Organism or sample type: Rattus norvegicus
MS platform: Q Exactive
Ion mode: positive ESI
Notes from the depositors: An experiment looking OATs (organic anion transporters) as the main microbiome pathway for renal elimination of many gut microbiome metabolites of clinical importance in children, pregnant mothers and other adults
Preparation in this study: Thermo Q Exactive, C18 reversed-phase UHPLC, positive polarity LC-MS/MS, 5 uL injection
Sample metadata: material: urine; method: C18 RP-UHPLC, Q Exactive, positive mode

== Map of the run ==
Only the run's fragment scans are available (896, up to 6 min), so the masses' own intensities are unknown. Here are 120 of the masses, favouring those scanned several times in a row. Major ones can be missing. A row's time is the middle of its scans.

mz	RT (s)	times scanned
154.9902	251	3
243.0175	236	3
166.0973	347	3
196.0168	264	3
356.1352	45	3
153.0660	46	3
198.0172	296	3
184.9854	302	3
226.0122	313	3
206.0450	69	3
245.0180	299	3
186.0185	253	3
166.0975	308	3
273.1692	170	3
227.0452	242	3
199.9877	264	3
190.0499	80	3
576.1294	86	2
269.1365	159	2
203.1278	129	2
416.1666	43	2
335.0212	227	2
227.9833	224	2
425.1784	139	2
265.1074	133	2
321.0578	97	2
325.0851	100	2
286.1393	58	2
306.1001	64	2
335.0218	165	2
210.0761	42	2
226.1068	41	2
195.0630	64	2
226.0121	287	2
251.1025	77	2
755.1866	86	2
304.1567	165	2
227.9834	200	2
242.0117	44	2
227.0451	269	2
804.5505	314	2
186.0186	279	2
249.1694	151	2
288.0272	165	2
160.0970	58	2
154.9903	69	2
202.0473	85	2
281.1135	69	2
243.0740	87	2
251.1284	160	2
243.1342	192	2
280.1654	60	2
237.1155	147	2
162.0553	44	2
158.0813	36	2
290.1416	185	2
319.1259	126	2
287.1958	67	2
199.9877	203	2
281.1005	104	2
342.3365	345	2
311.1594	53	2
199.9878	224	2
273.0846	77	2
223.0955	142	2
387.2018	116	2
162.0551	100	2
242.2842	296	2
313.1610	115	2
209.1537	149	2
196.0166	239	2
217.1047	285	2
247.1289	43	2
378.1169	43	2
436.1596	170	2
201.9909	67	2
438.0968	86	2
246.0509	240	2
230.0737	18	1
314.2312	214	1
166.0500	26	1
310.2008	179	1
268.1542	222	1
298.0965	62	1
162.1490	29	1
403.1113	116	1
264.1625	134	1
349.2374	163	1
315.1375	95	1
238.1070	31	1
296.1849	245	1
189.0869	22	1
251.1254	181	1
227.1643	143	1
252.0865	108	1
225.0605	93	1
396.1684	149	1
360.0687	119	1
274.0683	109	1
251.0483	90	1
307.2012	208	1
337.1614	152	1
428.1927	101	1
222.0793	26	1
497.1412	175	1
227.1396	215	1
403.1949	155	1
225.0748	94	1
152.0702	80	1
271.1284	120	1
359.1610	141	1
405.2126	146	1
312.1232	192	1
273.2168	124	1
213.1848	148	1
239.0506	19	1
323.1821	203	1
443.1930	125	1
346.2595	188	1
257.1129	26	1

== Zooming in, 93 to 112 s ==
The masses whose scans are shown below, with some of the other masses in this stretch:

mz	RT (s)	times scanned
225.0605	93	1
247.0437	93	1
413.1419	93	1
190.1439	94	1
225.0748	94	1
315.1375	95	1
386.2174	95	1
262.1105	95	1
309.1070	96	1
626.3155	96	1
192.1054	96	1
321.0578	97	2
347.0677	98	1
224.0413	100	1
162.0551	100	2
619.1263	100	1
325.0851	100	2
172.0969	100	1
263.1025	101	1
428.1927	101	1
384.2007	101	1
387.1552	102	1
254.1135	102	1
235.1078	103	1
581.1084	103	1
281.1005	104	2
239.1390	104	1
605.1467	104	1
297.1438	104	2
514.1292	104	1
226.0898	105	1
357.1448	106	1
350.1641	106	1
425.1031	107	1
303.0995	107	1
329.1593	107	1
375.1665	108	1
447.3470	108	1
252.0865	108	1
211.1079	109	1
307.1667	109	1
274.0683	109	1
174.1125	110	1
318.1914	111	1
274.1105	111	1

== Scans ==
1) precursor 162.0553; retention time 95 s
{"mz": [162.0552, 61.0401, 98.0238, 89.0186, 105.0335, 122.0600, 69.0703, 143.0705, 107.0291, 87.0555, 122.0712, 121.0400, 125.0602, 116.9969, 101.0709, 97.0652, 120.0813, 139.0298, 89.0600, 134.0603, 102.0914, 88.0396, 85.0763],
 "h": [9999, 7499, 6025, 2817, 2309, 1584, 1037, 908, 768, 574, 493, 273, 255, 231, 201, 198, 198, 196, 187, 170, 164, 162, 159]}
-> Ion formula probably C9H8NO2+. This ion alone may not settle the call.

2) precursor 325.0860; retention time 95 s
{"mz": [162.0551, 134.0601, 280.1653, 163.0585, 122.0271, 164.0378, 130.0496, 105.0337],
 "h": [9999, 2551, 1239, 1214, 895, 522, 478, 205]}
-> C14H17N2O5S+; most likely C14H16N2O5S as [M+H]+. No structure assigned. Likely class: Carboxylic acids and derivatives.
Annotated peaks: 122.0271 C3H8NO2S+; 130.0496 C5H8NO3+ loss of C9H9NO2S; 134.0601 C8H8NO+ loss of C6H9NO4S; 162.0551 C9H8NO2+ loss of C5H9NO3S; 164.0378 C5H10NO3S+ loss of C9H7NO2

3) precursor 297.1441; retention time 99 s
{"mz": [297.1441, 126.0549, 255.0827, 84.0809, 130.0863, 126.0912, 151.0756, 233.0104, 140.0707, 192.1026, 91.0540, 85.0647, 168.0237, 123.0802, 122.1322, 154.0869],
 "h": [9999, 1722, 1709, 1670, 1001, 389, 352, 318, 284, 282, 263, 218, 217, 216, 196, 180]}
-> C14H21N2O5+; most likely C14H20N2O5 as [M+H]+. No structure assigned. Likely class: Carboxylic acids and derivatives. This scan alone may not settle the call.
Annotated peaks: 84.0809 C5H10N+; 85.0647 C5H9O+; 91.0540 C7H7+; 123.0802 C8H11O+ loss of C6H10N2O4; 126.0549 C6H8NO2+ loss of C8H13NO3; 126.0912 C7H12NO+ loss of C7H9NO4; 130.0863 C6H12NO2+ loss of C8H9NO3; 140.0707 C7H10NO2+ loss of C7H11NO3; 151.0756 C9H11O2+ loss of C5H10N2O3; 154.0869 C8H12NO2+ loss of C6H9NO3; 192.1026 C11H14NO2+ loss of C3H7NO3; 297.1441 C14H21N2O5+ (precursor)
Structure candidates, most likely first: CC(=O)NC(CCCCn1ccc(=O)c(O)c1C)C(=O)O as [M+H]+ (in silico) 0.05; CC(=O)NC(CCCC[n+]1cc(O)cc(CO)c1)C(=O)O as [M]+ 0.05; CC(=O)NC(CCCCn1cc(O)c(=O)cc1C)C(=O)O as [M+H]+ (in silico) 0.04; something else 0.86

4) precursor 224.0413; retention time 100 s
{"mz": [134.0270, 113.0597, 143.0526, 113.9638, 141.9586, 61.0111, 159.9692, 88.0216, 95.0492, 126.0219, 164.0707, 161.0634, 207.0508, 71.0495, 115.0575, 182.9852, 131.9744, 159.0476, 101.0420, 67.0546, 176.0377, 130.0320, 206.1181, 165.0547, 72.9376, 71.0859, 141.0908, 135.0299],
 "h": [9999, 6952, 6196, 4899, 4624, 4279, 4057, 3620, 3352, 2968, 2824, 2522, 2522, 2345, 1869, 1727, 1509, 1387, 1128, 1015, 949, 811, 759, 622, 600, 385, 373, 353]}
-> C7H14NO3S2+; most likely C7H13NO3S2 as [M+H]+. No structure assigned.
Annotated peaks: 61.0111 C2H5S+ loss of C5H9NO3S; 67.0546 C5H7+ loss of C2H7NO3S2; 71.0495 C4H7O+ loss of C3H7NO2S2; 88.0216 C3H6NS+ loss of C4H8O3S; 95.0492 C6H7O+; 101.0420 C5H9S+ loss of C2H5NO3S; 113.0597 C6H9O2+ loss of CH5NOS2; 113.9638 C3NO2S+; 115.0575 C6H11S+ loss of CH3NO3S; 126.0219 C2H8NO3S+ loss of C5H6S; 130.0320 C5H8NOS+ loss of C2H6O2S; 131.9744 C3H2NO3S+; 134.0270 C4H8NO2S+ loss of C3H6OS; 143.0526 C7H11OS+ loss of H3NO2S; 159.0476 C7H11O2S+ loss of H3NOS; 161.0634 C7H13O2S+ loss of HNOS; 176.0377 C6H10NO3S+ loss of CH4S
Structure candidates for C7H13NO3S2 [M+H]+, most likely first: 2-acetamido-3-(methylsulfanylmethylsulfanyl)propanoic acid, CSCSCC(NC(C)=O)C(=O)O 0.26; something else 0.74

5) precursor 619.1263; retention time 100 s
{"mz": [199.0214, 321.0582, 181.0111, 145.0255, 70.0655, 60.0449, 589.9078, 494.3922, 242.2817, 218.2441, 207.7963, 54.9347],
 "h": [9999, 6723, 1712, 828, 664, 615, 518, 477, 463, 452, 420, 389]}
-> Ion formula probably C26H28NaO16+.
Annotated peaks: 145.0255 C7H6NaO2+; 181.0111 C6H6NaO5+; 199.0214 C6H8NaO6+; 321.0582 C13H14NaO8+

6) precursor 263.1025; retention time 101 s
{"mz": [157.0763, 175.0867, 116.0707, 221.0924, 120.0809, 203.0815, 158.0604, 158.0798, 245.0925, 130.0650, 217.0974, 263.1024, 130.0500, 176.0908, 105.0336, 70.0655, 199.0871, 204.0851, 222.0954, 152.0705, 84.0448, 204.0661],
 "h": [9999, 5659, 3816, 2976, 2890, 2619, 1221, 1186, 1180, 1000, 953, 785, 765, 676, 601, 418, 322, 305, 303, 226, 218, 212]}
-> Ion formula C13H15N2O4+; adduct and structure open. Likely class: Indoles and derivatives.
Annotated peaks: 70.0655 C4H8N+ loss of C9H7NO4; 105.0336 C7H5O+ loss of C6H10N2O3; 116.0707 C5H10NO2+ loss of C8H5NO2; 120.0809 C8H10N+ loss of C5H5NO4; 130.0500 C5H8NO3+ loss of C8H7NO; 130.0650 C9H8N+ loss of C4H7NO4; 157.0763 C10H9N2+ loss of C3H6O4; 158.0604 C10H8NO+ loss of C3H7NO3; 175.0867 C10H11N2O+ loss of C3H4O3; 203.0815 C11H11N2O2+ loss of C2H4O2; 217.0974 C12H13N2O2+ loss of CH2O2; 221.0924 C11H13N2O3+ loss of C2H2O; 245.0925 C13H13N2O3+ loss of H2O; 263.1024 C13H15N2O4+ (precursor)

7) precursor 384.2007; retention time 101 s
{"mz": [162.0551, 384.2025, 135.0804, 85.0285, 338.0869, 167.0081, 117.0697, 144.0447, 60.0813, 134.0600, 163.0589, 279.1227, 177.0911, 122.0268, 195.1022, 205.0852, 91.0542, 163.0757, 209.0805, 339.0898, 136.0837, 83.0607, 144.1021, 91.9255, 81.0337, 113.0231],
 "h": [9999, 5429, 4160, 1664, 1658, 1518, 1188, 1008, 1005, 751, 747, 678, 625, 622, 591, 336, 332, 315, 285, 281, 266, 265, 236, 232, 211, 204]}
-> Small ions: 135.0804 C9H11O+, 117.0697 C9H9+, 85.0285 C4H5O2+, 60.0813 C3H10N+. Often a marker: 85.0285 (the acylcarnitine marker); isomers are possible.

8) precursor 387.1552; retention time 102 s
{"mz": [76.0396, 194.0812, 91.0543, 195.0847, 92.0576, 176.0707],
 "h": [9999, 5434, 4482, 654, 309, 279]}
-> Ion formula C20H23N2O6+; adduct and structure open. Likely class: Carboxylic acids and derivatives.
Annotated peaks: 76.0396 C2H6NO2+; 91.0543 C7H7+; 194.0812 C10H12NO3+ loss of C10H11NO3

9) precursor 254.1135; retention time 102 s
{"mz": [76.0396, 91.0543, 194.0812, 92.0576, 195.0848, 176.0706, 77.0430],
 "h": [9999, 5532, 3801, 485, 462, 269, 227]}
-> Precursor ion composition C11H16N3O4+; no structure assigned.
Annotated peaks: 76.0396 C2H6NO2+ loss of C9H10N2O2; 91.0543 C7H7+ loss of C4H9N3O4; 194.0812 C10H12NO3+ loss of CH4N2O

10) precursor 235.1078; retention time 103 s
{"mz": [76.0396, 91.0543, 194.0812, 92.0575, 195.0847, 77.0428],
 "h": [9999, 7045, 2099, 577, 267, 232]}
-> Ion formula C12H15N2O3+; adduct and structure open. Likely class: Carboxylic acids and derivatives.
Annotated peaks: 76.0396 C2H6NO2+ loss of C10H9NO; 91.0543 C7H7+ loss of C5H8N2O3; 194.0812 C10H12NO3+ loss of C2H3N

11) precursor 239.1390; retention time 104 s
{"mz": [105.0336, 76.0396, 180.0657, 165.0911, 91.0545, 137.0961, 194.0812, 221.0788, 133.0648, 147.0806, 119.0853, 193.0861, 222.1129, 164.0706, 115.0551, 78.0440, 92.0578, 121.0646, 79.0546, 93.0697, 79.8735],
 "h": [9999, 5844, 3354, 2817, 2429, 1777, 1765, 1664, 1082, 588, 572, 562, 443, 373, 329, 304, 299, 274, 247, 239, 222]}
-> C12H19N2O3+; most likely C12H15NO3 as [M+NH4]+. No structure assigned.
Annotated peaks: 76.0396 C2H6NO2+ loss of C10H13NO; 91.0545 C7H7+ loss of C5H12N2O3; 105.0336 C7H5O+ loss of C5H14N2O2; 119.0853 C9H11+ loss of C3H8N2O3; 133.0648 C9H9O+ loss of C3H10N2O2; 137.0961 C9H13O+ loss of C3H6N2O2; 147.0806 C10H11O+ loss of C2H8N2O2; 165.0911 C10H13O2+ loss of C2H6N2O; 180.0657 C9H10NO3+ loss of C3H9N; 193.0861 C11H13O3+ loss of CH6N2; 194.0812 C10H12NO3+ loss of C2H7N; 222.1129 C12H16NO3+ loss of NH3

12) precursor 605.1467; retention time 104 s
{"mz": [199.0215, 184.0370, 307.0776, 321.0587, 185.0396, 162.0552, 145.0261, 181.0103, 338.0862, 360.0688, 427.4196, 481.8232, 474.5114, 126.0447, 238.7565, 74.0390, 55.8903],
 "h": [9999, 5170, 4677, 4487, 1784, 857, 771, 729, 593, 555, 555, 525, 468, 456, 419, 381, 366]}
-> Ion formula probably C26H30NaO15+.
Annotated peaks: 145.0261 C7H6NaO2+; 181.0103 C6H6NaO5+; 184.0370 C8H8O5+•; 199.0215 C6H8NaO6+; 307.0776 C13H16NaO7+; 321.0587 C13H14NaO8+

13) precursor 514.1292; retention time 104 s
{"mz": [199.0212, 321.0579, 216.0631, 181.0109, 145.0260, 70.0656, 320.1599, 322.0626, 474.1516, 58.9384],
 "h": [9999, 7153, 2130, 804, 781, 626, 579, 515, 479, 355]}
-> Small ions: 70.0656 C4H8N+. Ranked ion formulas (unconfirmed): C16H30NNaO14P+, score 0.20.

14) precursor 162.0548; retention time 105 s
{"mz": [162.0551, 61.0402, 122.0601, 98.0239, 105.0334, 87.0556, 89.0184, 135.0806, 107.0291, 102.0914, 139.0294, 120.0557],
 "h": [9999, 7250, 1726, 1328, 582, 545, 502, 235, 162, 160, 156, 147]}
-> Ion formula C9H8NO2+; adduct and structure open. This ion alone may not settle the call.

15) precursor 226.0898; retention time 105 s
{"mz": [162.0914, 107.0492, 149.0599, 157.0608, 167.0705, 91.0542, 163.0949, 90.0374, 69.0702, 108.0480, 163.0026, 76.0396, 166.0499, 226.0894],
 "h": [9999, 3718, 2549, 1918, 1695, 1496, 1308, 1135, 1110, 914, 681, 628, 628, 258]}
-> C11H16NO2S+; most likely C11H15NO2S as [M+H]+. No structure assigned. Likely class: Benzene and substituted derivatives.
Annotated peaks: 69.0702 C5H9+ loss of C6H7NO2S; 76.0396 C2H6NO2+ loss of C9H10S; 90.0374 C3H8NS+ loss of C8H8O2; 91.0542 C7H7+ loss of C4H9NO2S; 107.0492 C7H7O+ loss of C4H9NOS; 108.0480 C3H10NOS+ loss of C8H6O; 149.0599 C9H9O2+ loss of C2H7NS; 162.0914 C10H12NO+ loss of CH4OS; 226.0894 C11H16NO2S+ (precursor)

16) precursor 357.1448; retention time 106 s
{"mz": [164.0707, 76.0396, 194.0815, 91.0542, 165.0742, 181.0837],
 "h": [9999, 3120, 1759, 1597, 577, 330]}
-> Ion formula C19H21N2O5+; adduct and structure open. Likely class: Carboxylic acids and derivatives.
Annotated peaks: 76.0396 C2H6NO2+; 91.0542 C7H7+; 164.0707 C9H10NO2+ loss of C10H11NO3; 194.0815 C10H12NO3+ loss of C9H9NO2

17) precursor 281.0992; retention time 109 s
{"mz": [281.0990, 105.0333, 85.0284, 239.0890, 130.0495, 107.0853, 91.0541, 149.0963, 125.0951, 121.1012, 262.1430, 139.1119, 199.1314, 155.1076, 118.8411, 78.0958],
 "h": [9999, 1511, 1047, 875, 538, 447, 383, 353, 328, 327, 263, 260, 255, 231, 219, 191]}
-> Mass differences fit C2H2O to 239.0890. Small ions: 149.0963 C10H13O+, 139.1119 C9H15O+, 130.0495 C5H8NO3+, 121.1012 C9H13+, 107.0853 C8H11+, 91.0541 C7H7+, 85.0284 C4H5O2+. Often a marker: 91.0541 (benzyl or tropylium); isomers are possible.

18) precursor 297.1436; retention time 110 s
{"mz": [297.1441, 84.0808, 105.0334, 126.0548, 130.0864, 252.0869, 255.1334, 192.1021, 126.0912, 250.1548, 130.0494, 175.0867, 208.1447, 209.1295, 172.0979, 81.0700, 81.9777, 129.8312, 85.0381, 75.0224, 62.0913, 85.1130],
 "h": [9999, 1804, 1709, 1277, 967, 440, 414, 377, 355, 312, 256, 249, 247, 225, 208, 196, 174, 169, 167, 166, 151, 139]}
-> C14H21N2O5+; most likely C14H20N2O5 as [M+H]+. No structure assigned. Likely class: Carboxylic acids and derivatives. This scan alone may not settle the call.
Annotated peaks: 81.0700 C6H9+; 84.0808 C5H10N+; 105.0334 C7H5O+ loss of C7H16N2O4; 126.0548 C6H8NO2+ loss of C8H13NO3; 126.0912 C7H12NO+ loss of C7H9NO4; 130.0494 C5H8NO3+ loss of C9H13NO2; 130.0864 C6H12NO2+ loss of C8H9NO3; 175.0867 C10H11N2O+ loss of C4H10O4; 192.1021 C11H14NO2+ loss of C3H7NO3; 209.1295 C11H17N2O2+ loss of C3H4O3; 252.0869 C12H14NO5+ loss of C2H7N; 255.1334 C12H19N2O4+ loss of C2H2O; 297.1441 C14H21N2O5+ (precursor)
Structure candidates, most likely first: CC(=O)NC(CCCCn1ccc(=O)c(O)c1C)C(=O)O as [M+H]+ (in silico) 0.05; CC(=O)NC(CCCC[n+]1cc(O)cc(CO)c1)C(=O)O as [M]+ 0.05; CC(=O)NC(CCCCn1cc(O)c(=O)cc1C)C(=O)O as [M+H]+ (in silico) 0.04; something else 0.86

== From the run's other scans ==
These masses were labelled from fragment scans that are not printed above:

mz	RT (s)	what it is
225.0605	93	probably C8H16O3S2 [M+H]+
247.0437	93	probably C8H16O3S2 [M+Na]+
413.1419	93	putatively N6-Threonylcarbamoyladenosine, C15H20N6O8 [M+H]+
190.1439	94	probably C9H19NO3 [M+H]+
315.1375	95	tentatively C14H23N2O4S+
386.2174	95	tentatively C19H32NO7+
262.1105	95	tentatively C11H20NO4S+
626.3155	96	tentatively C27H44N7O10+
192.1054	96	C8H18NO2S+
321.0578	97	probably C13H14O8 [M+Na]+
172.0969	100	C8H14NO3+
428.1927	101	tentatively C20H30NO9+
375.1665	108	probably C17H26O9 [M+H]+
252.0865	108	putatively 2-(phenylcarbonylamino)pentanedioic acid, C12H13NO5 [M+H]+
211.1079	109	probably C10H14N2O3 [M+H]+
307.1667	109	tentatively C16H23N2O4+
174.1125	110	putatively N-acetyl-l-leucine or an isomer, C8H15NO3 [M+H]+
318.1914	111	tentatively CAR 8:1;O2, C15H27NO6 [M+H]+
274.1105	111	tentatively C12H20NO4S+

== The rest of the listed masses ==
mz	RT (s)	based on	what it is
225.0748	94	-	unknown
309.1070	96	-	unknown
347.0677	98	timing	probably [M+Na]+ of the molecule that gives 325.0851 (C14H16N2O5S)
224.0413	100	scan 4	probably C7H13NO3S2 [M+H]+
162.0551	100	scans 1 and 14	tentatively C9H8NO2+
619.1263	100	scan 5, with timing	probably [2M+Na]+ of the molecule that gives 321.0578 (C13H14O8)
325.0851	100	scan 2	probably C14H16N2O5S [M+H]+
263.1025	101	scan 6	C13H15N2O4+
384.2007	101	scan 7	unknown
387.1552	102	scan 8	C20H23N2O6+
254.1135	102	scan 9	C11H16N3O4+
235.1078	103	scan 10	C12H15N2O3+
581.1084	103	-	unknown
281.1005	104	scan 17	unknown
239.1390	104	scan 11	probably C12H15NO3 [M+NH4]+
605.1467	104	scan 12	tentatively C26H30NaO15+
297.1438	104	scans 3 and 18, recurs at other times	probably C14H20N2O5 [M+H]+ (perhaps background, or a peak's tail)
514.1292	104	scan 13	unknown
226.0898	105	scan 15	probably C11H15NO2S [M+H]+
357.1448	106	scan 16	C19H21N2O5+
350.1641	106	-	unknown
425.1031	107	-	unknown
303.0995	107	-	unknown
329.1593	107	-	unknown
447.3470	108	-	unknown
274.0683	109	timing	probably [M+Na]+ of the molecule that gives 252.0865 (putatively 2-(phenylcarbonylamino)pentanedioic acid)

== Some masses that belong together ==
- At 97 s, 2 masses probably come from one molecule, C13H14O8: 321.0578 [M+Na]+ and 619.1263 [2M+Na]+.
- At 100 s, 2 masses probably come from one molecule, C14H16N2O5S: 325.0851 [M+H]+ and 347.0677 [M+Na]+.
- At 108 s, 2 masses probably come from one molecule, putatively 2-(phenylcarbonylamino)pentanedioic acid (C12H13NO5): 252.0865 [M+H]+ and 274.0683 [M+Na]+.